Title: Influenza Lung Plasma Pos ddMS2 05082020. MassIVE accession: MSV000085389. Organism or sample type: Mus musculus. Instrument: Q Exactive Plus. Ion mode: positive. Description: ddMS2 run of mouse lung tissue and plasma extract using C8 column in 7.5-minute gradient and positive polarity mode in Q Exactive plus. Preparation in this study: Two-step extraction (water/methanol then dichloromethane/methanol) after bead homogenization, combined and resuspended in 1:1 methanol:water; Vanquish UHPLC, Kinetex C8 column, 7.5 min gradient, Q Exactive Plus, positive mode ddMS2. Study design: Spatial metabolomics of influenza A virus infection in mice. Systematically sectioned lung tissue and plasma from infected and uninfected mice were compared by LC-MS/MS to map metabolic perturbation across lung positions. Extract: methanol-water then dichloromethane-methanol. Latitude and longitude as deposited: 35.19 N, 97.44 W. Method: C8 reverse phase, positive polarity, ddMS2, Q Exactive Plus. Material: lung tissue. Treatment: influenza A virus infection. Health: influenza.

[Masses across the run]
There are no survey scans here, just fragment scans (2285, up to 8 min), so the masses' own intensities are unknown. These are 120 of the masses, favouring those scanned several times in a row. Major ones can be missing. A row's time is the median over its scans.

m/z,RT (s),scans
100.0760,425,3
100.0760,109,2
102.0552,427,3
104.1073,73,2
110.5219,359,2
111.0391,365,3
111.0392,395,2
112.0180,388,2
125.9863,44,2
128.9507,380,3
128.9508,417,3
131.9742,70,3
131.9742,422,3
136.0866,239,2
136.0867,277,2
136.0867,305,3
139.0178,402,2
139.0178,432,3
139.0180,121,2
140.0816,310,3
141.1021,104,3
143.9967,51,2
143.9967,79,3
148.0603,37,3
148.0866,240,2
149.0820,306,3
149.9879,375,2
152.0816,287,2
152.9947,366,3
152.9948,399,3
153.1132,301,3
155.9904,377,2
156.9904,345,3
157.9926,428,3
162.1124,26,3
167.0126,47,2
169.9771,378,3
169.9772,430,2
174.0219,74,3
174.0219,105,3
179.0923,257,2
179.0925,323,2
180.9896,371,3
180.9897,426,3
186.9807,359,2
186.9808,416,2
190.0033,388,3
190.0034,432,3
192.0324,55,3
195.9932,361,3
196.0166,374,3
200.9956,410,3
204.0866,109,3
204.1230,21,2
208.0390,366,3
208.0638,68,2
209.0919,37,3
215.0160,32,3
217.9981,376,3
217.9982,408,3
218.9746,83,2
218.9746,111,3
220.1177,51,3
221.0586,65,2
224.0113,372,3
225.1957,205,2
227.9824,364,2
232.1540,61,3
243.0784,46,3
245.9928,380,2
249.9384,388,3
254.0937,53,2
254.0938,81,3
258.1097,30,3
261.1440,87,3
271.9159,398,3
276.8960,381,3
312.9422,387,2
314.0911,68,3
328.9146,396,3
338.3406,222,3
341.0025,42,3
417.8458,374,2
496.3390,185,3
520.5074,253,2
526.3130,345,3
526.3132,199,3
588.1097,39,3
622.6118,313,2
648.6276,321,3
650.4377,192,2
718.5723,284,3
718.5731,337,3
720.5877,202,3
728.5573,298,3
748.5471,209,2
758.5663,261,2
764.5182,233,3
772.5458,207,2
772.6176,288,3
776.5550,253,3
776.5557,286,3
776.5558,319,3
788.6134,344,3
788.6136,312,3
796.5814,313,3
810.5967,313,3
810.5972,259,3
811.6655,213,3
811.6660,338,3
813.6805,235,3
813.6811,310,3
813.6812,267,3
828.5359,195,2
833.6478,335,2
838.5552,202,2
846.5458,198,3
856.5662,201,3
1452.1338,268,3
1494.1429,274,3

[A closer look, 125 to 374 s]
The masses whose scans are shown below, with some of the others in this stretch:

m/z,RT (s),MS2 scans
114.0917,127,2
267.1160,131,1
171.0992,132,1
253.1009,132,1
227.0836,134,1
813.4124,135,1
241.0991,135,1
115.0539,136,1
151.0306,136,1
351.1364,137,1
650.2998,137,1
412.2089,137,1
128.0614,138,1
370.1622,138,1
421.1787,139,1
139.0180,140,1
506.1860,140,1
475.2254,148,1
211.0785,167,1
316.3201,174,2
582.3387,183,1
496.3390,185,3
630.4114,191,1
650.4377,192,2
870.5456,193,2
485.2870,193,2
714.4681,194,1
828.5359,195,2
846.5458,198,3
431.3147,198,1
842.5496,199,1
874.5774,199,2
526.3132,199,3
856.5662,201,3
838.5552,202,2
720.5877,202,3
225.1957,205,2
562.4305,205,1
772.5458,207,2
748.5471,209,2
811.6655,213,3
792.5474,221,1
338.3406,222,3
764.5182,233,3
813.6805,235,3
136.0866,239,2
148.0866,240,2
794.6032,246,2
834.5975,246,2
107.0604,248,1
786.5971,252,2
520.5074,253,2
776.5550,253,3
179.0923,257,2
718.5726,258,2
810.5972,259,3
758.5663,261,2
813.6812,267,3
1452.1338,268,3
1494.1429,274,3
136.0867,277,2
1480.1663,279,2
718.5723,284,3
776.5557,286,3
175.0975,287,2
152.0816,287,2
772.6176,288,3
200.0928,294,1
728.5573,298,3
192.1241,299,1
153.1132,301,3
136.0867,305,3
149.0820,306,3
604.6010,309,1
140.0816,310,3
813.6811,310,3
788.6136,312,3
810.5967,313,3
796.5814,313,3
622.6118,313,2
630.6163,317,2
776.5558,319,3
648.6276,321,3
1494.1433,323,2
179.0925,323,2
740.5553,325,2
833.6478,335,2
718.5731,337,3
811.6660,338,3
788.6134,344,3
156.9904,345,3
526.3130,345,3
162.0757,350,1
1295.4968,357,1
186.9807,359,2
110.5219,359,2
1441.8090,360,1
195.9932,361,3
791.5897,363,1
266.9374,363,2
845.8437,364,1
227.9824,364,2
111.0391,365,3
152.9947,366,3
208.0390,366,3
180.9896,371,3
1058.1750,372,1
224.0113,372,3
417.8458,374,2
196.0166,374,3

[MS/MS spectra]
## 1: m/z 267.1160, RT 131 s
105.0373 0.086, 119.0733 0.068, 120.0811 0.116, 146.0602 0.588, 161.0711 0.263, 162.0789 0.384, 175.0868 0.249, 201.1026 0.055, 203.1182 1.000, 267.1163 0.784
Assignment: Ion formula probably C13H19N2O2S+. This scan alone may not settle the call.
Peaks:
- 267.1163: C13H19N2O2S+ (precursor)
- 203.1182: C12H15N2O+
- 201.1026: C12H13N2O+
- 175.0868: C10H11N2O+
- 162.0789: C9H10N2O+•
- 161.0711: C9H9N2O+
- 146.0602: C9H8NO+
- 120.0811: C8H10N+
- 105.0373: C4H9OS+

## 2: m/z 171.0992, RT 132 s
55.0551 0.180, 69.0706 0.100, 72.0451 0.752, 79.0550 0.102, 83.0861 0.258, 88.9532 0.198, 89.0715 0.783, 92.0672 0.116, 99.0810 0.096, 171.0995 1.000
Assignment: Ion formula probably C7H16NaO3+. Another ion of the same compound would help confirm this.

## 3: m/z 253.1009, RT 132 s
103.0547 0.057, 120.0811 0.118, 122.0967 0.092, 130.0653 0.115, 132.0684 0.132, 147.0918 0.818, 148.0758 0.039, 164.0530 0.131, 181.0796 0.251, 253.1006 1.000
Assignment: Likely formula C12H16N2O2S ([M+H]+, ion C12H17N2O2S+).
Candidates for C12H16N2O2S [M+H]+, with the chance of each:
- Cc1cccc(C)c1N=C(N)SCCC(=O)O (in silico) (0.17)
- not listed (0.83)
Peaks:
- 253.1006: C12H17N2O2S+ (precursor)
- 181.0796: C9H13N2S+
- 164.0530: C9H10NS+
- 148.0758: C9H10NO+
- 147.0918: C9H11N2+
- 132.0684: C8H8N2+•
- 130.0653: C9H8N+
- 122.0967: C8H12N+
- 120.0811: C8H10N+
- 103.0547: C8H7+

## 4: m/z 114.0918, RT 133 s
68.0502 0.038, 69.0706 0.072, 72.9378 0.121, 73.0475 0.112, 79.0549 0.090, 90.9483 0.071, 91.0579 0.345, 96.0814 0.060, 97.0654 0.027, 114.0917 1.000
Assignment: Likely formula C6H11NO ([M+H]+, ion C6H12NO+).

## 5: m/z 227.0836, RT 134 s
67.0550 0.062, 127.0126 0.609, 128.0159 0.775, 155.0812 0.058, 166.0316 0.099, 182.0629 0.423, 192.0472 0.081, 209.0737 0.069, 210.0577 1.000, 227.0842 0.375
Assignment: Reads as iron adduct ion (FeC9H19N2O+).

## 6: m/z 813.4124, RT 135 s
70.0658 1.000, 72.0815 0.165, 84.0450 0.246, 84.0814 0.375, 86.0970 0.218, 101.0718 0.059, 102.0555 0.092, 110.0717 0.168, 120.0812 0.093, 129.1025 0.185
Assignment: Low-mass fragments fit 120.0812 C8H10N+, 110.0717 C5H8N3+, 102.0555 C4H8NO2+, 101.0718 C4H9N2O+, 86.0970 C5H12N+, 84.0814 C5H10N+, 84.0450 C4H6NO+, 72.0815 C4H10N+, 70.0658 C4H8N+. Commonly read as 110.0717 (histidine immonium), 86.0970 (leucine or isoleucine immonium), 84.0814 (lysine or pipecolate immonium), though other structures fit. No confident formula. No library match.

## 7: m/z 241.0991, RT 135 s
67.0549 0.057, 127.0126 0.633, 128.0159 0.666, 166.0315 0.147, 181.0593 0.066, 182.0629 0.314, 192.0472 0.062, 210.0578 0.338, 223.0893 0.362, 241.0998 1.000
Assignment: Reads as iron adduct ion (FeC10H21N2O+).

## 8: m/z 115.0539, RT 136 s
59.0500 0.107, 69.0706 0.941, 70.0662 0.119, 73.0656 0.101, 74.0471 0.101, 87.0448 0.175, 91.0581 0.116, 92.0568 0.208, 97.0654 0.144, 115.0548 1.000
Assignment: No confident formula. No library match.

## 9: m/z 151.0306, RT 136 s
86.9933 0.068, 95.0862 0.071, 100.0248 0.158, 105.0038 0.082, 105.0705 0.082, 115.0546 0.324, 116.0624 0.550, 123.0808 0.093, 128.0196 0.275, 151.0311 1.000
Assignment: Ion formula C9H8Cl+; adduct and structure open. This scan alone may not settle the call.
Peaks:
- 151.0311: C9H8Cl+ (precursor)
- 116.0624: C9H8+•
- 115.0546: C9H7+

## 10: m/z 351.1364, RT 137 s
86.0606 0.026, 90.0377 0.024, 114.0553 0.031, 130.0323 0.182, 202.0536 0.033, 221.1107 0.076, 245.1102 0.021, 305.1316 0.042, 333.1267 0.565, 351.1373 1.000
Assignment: Ranked ion formulas (unconfirmed): C17H23N2O4S+, score 0.85. If right, neutral C17H22N2O4S, [M+H]+. Assuming C17H23N2O4S+: assigned ions: 333.1267 C17H21N2O3S+, 221.1107 C12H17N2S+, 202.0536 C8H12NO3S+, 130.0323 C5H8NOS+, 114.0553 C5H8NO2+, 90.0377 C3H8NS+, 86.0606 C4H8NO+. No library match.

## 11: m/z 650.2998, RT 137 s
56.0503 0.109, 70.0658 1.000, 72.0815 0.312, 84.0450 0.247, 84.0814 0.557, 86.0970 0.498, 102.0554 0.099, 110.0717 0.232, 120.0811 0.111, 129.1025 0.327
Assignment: Low-mass fragments fit 120.0811 C8H10N+, 110.0717 C5H8N3+, 102.0554 C4H8NO2+, 86.0970 C5H12N+, 84.0814 C5H10N+, 84.0450 C4H6NO+, 72.0815 C4H10N+, 70.0658 C4H8N+, 56.0503 C3H6N+. Commonly read as 110.0717 (histidine immonium), 84.0814 (lysine or pipecolate immonium), 84.0450 (glutamate or glutamine fragment), though other structures fit. Ranked ion formulas (unconfirmed): C42H40N3O4+, score 0.09. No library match.

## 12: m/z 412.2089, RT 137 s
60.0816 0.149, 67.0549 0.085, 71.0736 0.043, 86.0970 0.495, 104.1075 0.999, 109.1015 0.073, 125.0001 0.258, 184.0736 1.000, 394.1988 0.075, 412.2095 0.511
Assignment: Tentatively the lipid LPC 9:1;O (C17H34NO8P, [M+H]+).
Peaks:
- 412.2095: C17H35NO8P+ (precursor)
- 394.1988: C17H33NO7P+
- 184.0736: C5H15NO4P+
- 125.0001: C2H6O4P+
- 109.1015: C8H13+
- 104.1075: C5H14NO+
- 86.0970: C5H12N+
- 67.0549: C5H7+
- 60.0816: C3H10N+

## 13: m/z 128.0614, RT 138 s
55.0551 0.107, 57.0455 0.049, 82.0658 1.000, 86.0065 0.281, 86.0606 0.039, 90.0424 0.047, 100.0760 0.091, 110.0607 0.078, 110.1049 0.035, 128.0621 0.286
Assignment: No confident formula. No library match.

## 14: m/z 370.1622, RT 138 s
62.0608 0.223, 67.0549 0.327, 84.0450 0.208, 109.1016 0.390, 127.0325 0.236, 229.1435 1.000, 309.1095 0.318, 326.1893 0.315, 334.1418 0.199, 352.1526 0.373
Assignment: Tentatively the lipid LPE 9:1;O (C14H28NO8P, [M+H]+).
Peaks:
- 352.1526: C14H27NO7P+
- 334.1418: C14H25NO6P+
- 229.1435: C12H21O4+
- 109.1016: C8H13+
- 84.0450: C4H6NO+
- 67.0549: C5H7+
- 62.0608: C2H8NO+

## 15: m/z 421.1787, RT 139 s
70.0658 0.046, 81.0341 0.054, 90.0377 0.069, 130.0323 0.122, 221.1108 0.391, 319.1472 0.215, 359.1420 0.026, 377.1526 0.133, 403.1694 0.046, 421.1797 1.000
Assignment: Neutral losses: H2O to 403.1694. Low-mass fragments fit 81.0341 C5H5O+, 70.0658 C4H8N+. No confident formula. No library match.

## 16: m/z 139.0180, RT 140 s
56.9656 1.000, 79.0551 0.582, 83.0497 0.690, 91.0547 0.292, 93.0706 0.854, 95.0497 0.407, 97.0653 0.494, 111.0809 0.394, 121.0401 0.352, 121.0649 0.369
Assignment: Reads as calcium adduct ion (CaC4H7N2O+). This scan alone may not settle the call.

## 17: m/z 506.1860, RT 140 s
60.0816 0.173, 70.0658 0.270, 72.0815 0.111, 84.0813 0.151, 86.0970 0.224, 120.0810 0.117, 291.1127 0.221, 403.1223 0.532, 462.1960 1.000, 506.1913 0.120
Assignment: Low-mass fragments fit 120.0810 C8H10N+, 86.0970 C5H12N+, 84.0813 C5H10N+, 72.0815 C4H10N+, 70.0658 C4H8N+, 60.0816 C3H10N+. Commonly read as 84.0813 (lysine or pipecolate immonium), 70.0658 (proline immonium), though other structures fit. No confident formula. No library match.

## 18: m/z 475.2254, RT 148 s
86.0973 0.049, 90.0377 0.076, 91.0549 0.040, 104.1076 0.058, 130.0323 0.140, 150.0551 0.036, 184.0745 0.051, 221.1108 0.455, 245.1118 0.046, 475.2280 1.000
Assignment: Ranked ion formulas (unconfirmed): C25H35N2O5S+, score 0.54. Assuming C25H35N2O5S+: fragments: 245.1118 C14H17N2S+, 221.1108 C12H17N2S+, 150.0551 C8H8NO2+, 130.0323 C5H8NOS+, 104.1076 C5H14NO+, 91.0549 C7H7+, 90.0377 C3H8NS+, 86.0973 C5H12N+. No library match.

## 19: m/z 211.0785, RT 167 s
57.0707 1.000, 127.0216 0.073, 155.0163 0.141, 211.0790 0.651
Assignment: Ion formula C11H15O2S+; adduct and structure open.
Peaks:
- 211.0790: C11H15O2S+ (precursor)
- 155.0163: C7H7O2S+
- 127.0216: C6H7OS+
- 57.0707: C4H9+

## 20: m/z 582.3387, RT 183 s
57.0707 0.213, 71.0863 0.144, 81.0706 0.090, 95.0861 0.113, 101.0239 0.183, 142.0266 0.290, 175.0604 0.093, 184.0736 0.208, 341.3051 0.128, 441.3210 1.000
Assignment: Ion formula C27H53NO10P+; adduct and structure open. Class: Glycerophospholipids.
Peaks:
- 441.3210: C25H45O6+
- 341.3051: C21H41O3+
- 184.0736: C5H15NO4P+
- 175.0604: C7H11O5+
- 142.0266: C2H9NO4P+
- 101.0239: C4H5O3+
- 95.0861: C7H11+
- 81.0706: C6H9+
- 71.0863: C5H11+
- 57.0707: C4H9+

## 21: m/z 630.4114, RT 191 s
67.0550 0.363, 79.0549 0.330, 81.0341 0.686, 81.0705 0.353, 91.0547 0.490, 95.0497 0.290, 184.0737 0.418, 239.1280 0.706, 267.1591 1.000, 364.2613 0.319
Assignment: Ion formula probably C33H61NO8P+. Another ion of the same compound would help confirm this.
Peaks:
- 364.2613: C18H39NO4P+
- 267.1591: C15H23O4+
- 239.1280: C13H19O4+
- 184.0737: C5H15NO4P+
- 95.0497: C6H7O+
- 91.0547: C7H7+
- 81.0705: C6H9+
- 81.0341: C5H5O+
- 79.0549: C6H7+
- 67.0550: C5H7+

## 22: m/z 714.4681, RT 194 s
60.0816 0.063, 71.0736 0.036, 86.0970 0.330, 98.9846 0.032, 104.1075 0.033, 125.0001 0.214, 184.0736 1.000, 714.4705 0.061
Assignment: Ion formula C38H69NO9P+; adduct and structure open.
Peaks:
- 714.4705: C38H69NO9P+ (precursor)
- 184.0736: C5H15NO4P+
- 125.0001: C2H6O4P+
- 86.0970: C5H12N+
- 60.0816: C3H10N+

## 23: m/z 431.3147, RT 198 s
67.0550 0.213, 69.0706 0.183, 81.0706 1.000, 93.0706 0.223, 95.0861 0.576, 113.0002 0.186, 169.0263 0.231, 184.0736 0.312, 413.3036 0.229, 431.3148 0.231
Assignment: Precursor ion composition C27H43O4+; no structure assigned.
Peaks:
- 431.3148: C27H43O4+ (precursor)
- 95.0861: C7H11+
- 93.0706: C7H9+
- 81.0706: C6H9+
- 69.0706: C5H9+
- 67.0550: C5H7+

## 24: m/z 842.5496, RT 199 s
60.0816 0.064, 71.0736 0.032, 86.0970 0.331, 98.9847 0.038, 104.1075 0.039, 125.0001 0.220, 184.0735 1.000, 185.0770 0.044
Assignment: Ion formula probably C43H82NNaO11P+. Another ion of the same compound would help confirm this.
Peaks:
- 86.0970: C5H12N+
- 60.0816: C3H10N+

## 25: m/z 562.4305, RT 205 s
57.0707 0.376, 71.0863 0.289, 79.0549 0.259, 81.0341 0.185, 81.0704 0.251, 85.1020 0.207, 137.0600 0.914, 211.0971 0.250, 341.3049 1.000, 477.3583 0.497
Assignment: Likely formula C30H56O8 ([M+NH4]+, ion C30H60NO8+).
Peaks:
- 477.3583: C29H49O5+
- 341.3049: C21H41O3+
- 211.0971: C11H15O4+
- 137.0600: C8H9O2+
- 85.1020: C6H13+
- 81.0704: C6H9+
- 81.0341: C5H5O+
- 79.0549: C6H7+
- 71.0863: C5H11+
- 57.0707: C4H9+

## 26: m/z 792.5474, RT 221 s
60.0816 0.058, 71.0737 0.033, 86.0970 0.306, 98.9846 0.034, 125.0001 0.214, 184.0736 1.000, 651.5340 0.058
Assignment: Ion formula C45H79NO8P+; adduct and structure open. Class: Glycerophospholipids.
Peaks:
- 184.0736: C5H15NO4P+
- 125.0001: C2H6O4P+
- 86.0970: C5H12N+
- 60.0816: C3H10N+

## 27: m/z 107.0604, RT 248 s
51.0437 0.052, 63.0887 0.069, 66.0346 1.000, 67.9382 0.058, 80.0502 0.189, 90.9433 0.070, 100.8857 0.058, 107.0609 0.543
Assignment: Ion formula C6H7N2+; adduct and structure open.
Peaks:
- 107.0609: C6H7N2+ (precursor)
- 80.0502: C5H6N+
- 66.0346: C4H4N+

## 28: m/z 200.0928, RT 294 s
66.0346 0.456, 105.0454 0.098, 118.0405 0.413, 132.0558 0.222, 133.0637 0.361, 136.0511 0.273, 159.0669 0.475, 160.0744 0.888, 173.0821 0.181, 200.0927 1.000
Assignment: Ion formula C10H10N5+; adduct and structure open.
Peaks:
- 200.0927: C10H10N5+ (precursor)
- 173.0821: C9H9N4+
- 160.0744: C8H8N4+•
- 159.0669: C8H7N4+
- 133.0637: C7H7N3+•
- 132.0558: C7H6N3+
- 118.0405: C6H4N3+
- 105.0454: C6H5N2+
- 66.0346: C4H4N+

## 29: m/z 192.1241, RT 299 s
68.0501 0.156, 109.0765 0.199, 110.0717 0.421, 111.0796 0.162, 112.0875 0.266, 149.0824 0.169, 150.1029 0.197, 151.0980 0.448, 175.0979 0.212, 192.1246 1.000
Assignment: Ion formula C9H14N5+; adduct and structure open.
Peaks:
- 192.1246: C9H14N5+ (precursor)
- 175.0979: C9H11N4+
- 151.0980: C7H11N4+
- 150.1029: C8H12N3+
- 149.0824: C7H9N4+
- 112.0875: C5H10N3+
- 110.0717: C5H8N3+
- 109.0765: C6H9N2+
- 68.0501: C4H6N+

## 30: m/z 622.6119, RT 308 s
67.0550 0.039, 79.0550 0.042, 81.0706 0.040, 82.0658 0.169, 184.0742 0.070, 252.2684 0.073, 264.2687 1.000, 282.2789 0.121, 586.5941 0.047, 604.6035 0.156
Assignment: Cer 18:1;O2/22:0, C40H79NO3, [M+H]+; ceramide by its class-specific fragments. Double-bond positions are not determined.
Peaks:
- 604.6035: C40H78NO2+
- 586.5941: C40H76NO+
- 264.2687: C18H34N+
- 82.0658: C5H8N+
- 79.0550: C6H7+

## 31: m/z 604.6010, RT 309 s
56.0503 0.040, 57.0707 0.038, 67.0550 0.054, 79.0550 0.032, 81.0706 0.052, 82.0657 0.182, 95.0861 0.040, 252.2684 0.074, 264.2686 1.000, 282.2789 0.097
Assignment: Comes out with scan 30, and the two masses fit one molecule, C40H79NO3, as [M+H]+ there and [M+H-H2O]+ here. So this ion is probably C40H78NO2+.
Peaks:
- 264.2686: C18H34N+
- 252.2684: C17H34N+
- 82.0657: C5H8N+
- 81.0706: C6H9+
- 67.0550: C5H7+
- 56.0503: C3H6N+

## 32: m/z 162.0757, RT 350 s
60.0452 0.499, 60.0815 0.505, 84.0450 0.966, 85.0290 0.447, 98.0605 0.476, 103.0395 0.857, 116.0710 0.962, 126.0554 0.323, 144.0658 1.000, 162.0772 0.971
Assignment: Ion formula C6H12NO4+; adduct and structure open.
Candidates, with the chance of each:
- Glucosamine, NC1C(O)OC(CO)C(O)C1O as [M+H-H2O]+ (0.06)
- 2-imino-6-methyloxane-3,4,5-triol, CC1OC(=N)C(O)C(O)C1O as [M+H]+ (0.04)
- not listed (0.90)
Peaks:
- 162.0772: C6H12NO4+ (precursor)
- 144.0658: C6H10NO3+
- 126.0554: C6H8NO2+
- 116.0710: C5H10NO2+
- 103.0395: C4H7O3+
- 98.0605: C5H8NO+
- 85.0290: C4H5O2+
- 84.0450: C4H6NO+
- 60.0815: C3H10N+
- 60.0452: C2H6NO+

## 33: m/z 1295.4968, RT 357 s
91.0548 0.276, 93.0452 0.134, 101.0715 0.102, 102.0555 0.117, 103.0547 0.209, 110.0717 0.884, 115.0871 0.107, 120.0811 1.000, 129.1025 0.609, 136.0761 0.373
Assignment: Low-mass fragments fit 136.0761 C8H10NO+, 120.0811 C8H10N+, 115.0871 C5H11N2O+, 110.0717 C5H8N3+, 103.0547 C8H7+, 102.0555 C4H8NO2+, 101.0715 C4H9N2O+, 93.0452 C5H5N2+, 91.0548 C7H7+. Commonly read as 136.0761 (tyrosine immonium), 120.0811 (phenylalanine immonium), 110.0717 (histidine immonium), though other structures fit. No confident formula. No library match.

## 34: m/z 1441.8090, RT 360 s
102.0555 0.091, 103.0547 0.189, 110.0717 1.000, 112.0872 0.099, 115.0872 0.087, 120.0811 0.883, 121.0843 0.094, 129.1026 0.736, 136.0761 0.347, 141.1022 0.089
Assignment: Low-mass fragments fit 120.0811 C8H10N+, 115.0872 C5H11N2O+, 112.0872 C5H10N3+, 110.0717 C5H8N3+, 103.0547 C8H7+, 102.0555 C4H8NO2+. Commonly read as 120.0811 (phenylalanine immonium), 110.0717 (histidine immonium), though other structures fit. No confident formula. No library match.

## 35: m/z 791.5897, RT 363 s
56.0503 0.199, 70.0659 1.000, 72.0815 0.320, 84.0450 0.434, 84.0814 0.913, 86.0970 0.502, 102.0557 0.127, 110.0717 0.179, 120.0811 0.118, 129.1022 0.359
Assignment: Low-mass fragments fit 120.0811 C8H10N+, 110.0717 C5H8N3+, 102.0557 C4H8NO2+, 86.0970 C5H12N+, 84.0814 C5H10N+, 84.0450 C4H6NO+, 72.0815 C4H10N+, 70.0659 C4H8N+, 56.0503 C3H6N+. Commonly read as 110.0717 (histidine immonium), 84.0814 (lysine or pipecolate immonium), 84.0450 (glutamate or glutamine fragment), though other structures fit. No confident formula. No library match.

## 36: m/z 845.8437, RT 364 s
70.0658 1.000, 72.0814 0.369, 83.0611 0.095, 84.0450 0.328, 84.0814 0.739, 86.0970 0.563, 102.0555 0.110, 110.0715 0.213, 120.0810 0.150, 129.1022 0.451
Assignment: Low-mass fragments fit 120.0810 C8H10N+, 110.0715 C5H8N3+, 102.0555 C4H8NO2+, 86.0970 C5H12N+, 84.0814 C5H10N+, 84.0450 C4H6NO+, 83.0611 C4H7N2+, 72.0814 C4H10N+, 70.0658 C4H8N+. Commonly read as 110.0715 (histidine immonium), 86.0970 (leucine or isoleucine immonium), 84.0814 (lysine or pipecolate immonium), though other structures fit. No confident formula. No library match.

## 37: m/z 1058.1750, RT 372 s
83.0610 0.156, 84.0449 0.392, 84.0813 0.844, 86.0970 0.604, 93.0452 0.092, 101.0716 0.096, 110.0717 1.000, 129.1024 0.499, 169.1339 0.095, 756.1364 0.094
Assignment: Low-mass fragments fit 110.0717 C5H8N3+, 101.0716 C4H9N2O+, 93.0452 C5H5N2+, 86.0970 C5H12N+, 84.0813 C5H10N+, 84.0449 C4H6NO+, 83.0610 C4H7N2+. Commonly read as 110.0717 (histidine immonium), 86.0970 (leucine or isoleucine immonium), 84.0813 (lysine or pipecolate immonium), though other structures fit. No confident formula. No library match.

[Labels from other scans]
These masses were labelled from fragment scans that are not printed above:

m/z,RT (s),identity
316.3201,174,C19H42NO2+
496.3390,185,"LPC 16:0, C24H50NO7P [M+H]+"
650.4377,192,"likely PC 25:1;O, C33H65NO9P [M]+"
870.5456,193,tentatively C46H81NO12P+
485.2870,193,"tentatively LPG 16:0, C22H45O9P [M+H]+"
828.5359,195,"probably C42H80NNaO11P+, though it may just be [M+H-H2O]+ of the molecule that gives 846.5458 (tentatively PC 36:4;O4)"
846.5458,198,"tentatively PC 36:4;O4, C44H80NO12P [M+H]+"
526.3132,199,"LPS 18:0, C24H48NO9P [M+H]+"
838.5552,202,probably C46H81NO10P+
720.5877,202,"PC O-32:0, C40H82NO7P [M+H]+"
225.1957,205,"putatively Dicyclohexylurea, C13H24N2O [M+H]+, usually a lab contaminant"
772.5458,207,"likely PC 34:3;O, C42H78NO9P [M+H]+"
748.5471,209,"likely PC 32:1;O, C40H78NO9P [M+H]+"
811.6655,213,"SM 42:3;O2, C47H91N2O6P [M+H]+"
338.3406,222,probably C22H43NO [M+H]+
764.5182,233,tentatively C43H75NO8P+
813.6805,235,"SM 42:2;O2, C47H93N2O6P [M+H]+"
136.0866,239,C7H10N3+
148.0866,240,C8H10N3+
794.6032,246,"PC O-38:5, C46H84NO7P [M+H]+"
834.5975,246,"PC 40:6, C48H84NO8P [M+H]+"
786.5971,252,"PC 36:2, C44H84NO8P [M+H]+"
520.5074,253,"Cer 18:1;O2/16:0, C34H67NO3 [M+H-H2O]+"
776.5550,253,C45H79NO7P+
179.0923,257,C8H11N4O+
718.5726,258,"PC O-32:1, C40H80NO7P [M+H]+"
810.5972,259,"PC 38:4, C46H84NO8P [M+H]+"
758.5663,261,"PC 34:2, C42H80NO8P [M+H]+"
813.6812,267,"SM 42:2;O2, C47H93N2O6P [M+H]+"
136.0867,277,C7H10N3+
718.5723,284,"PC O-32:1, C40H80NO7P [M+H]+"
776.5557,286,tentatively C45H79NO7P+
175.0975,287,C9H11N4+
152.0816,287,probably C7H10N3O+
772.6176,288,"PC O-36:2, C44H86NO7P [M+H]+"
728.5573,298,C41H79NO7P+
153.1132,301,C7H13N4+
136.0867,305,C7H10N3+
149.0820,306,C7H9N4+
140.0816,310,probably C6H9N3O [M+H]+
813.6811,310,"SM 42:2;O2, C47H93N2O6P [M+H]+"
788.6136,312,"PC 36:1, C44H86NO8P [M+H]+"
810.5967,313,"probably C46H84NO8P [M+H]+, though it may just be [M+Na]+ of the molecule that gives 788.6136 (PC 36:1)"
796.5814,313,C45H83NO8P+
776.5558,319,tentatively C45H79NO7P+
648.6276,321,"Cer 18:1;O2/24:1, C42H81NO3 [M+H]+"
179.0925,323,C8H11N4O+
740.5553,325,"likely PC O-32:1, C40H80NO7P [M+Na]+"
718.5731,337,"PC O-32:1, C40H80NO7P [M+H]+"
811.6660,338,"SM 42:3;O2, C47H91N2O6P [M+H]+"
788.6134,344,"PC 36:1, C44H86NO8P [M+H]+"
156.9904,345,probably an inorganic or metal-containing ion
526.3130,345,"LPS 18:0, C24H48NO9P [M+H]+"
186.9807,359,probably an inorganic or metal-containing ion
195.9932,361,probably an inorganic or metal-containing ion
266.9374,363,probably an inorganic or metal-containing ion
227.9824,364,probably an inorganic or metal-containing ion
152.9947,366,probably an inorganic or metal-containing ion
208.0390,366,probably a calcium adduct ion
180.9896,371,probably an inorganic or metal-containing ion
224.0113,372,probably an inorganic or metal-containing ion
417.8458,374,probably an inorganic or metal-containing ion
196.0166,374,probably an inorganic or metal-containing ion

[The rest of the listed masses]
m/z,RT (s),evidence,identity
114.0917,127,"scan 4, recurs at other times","probably C6H11NO [M+H]+ (perhaps background, or a peak's tail)"
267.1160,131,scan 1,tentatively C13H19N2O2S+
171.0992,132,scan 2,tentatively C7H16NaO3+
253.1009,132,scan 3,probably C12H16N2O2S [M+H]+
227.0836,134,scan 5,probably an iron adduct ion
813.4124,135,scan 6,unassigned
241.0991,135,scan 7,probably an iron adduct ion
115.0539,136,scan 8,unassigned
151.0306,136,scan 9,probably C9H8Cl+
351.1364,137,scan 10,unassigned
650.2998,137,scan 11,unassigned
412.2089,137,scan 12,"tentatively LPC 9:1;O, C17H34NO8P [M+H]+"
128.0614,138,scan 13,unassigned
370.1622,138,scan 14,"tentatively LPE 9:1;O, C14H28NO8P [M+H]+"
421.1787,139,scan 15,unassigned
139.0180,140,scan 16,probably a calcium adduct ion
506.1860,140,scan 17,unassigned
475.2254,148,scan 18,unassigned
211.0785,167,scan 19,C11H15O2S+
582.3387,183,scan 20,C27H53NO10P+
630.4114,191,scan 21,tentatively C33H61NO8P+
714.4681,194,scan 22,C38H69NO9P+
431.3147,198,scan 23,C27H43O4+
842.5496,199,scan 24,tentatively C43H82NNaO11P+
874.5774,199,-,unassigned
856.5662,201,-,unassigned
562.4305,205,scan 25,probably C30H56O8 [M+NH4]+
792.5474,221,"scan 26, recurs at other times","C45H79NO8P+ (perhaps background, or a peak's tail)"
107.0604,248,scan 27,C6H7N2+
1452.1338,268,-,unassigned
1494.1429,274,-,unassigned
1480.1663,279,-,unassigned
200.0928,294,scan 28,C10H10N5+
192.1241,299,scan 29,C9H14N5+
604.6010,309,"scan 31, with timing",probably [M+H-H2O]+ of the molecule that gives 622.6118 (Cer 18:1;O2/22:0)
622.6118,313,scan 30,"Cer 18:1;O2/22:0, C40H79NO3 [M+H]+"
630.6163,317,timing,probably [M+H-H2O]+ of the molecule that gives 648.6276 (Cer 18:1;O2/24:1)
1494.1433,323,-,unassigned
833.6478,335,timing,probably [M+Na]+ of the molecule that gives 811.6660 (SM 42:3;O2)
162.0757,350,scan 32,C6H12NO4+
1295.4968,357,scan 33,unassigned
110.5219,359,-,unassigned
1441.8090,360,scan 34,unassigned
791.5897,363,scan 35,unassigned
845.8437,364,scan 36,unassigned
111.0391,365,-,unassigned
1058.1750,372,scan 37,unassigned

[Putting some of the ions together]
- At 313 s, 2 masses probably come from one molecule, Cer 18:1;O2/22:0 (C40H79NO3): 622.6118 [M+H]+ and 604.6010 [M+H-H2O]+.
- At 321 s, 2 masses probably come from one molecule, Cer 18:1;O2/24:1 (C42H81NO3): 648.6276 [M+H]+ and 630.6163 [M+H-H2O]+.
- At 338 s, 2 masses probably come from one molecule, SM 42:3;O2 (C47H91N2O6P): 811.6660 [M+H]+ and 833.6478 [M+Na]+.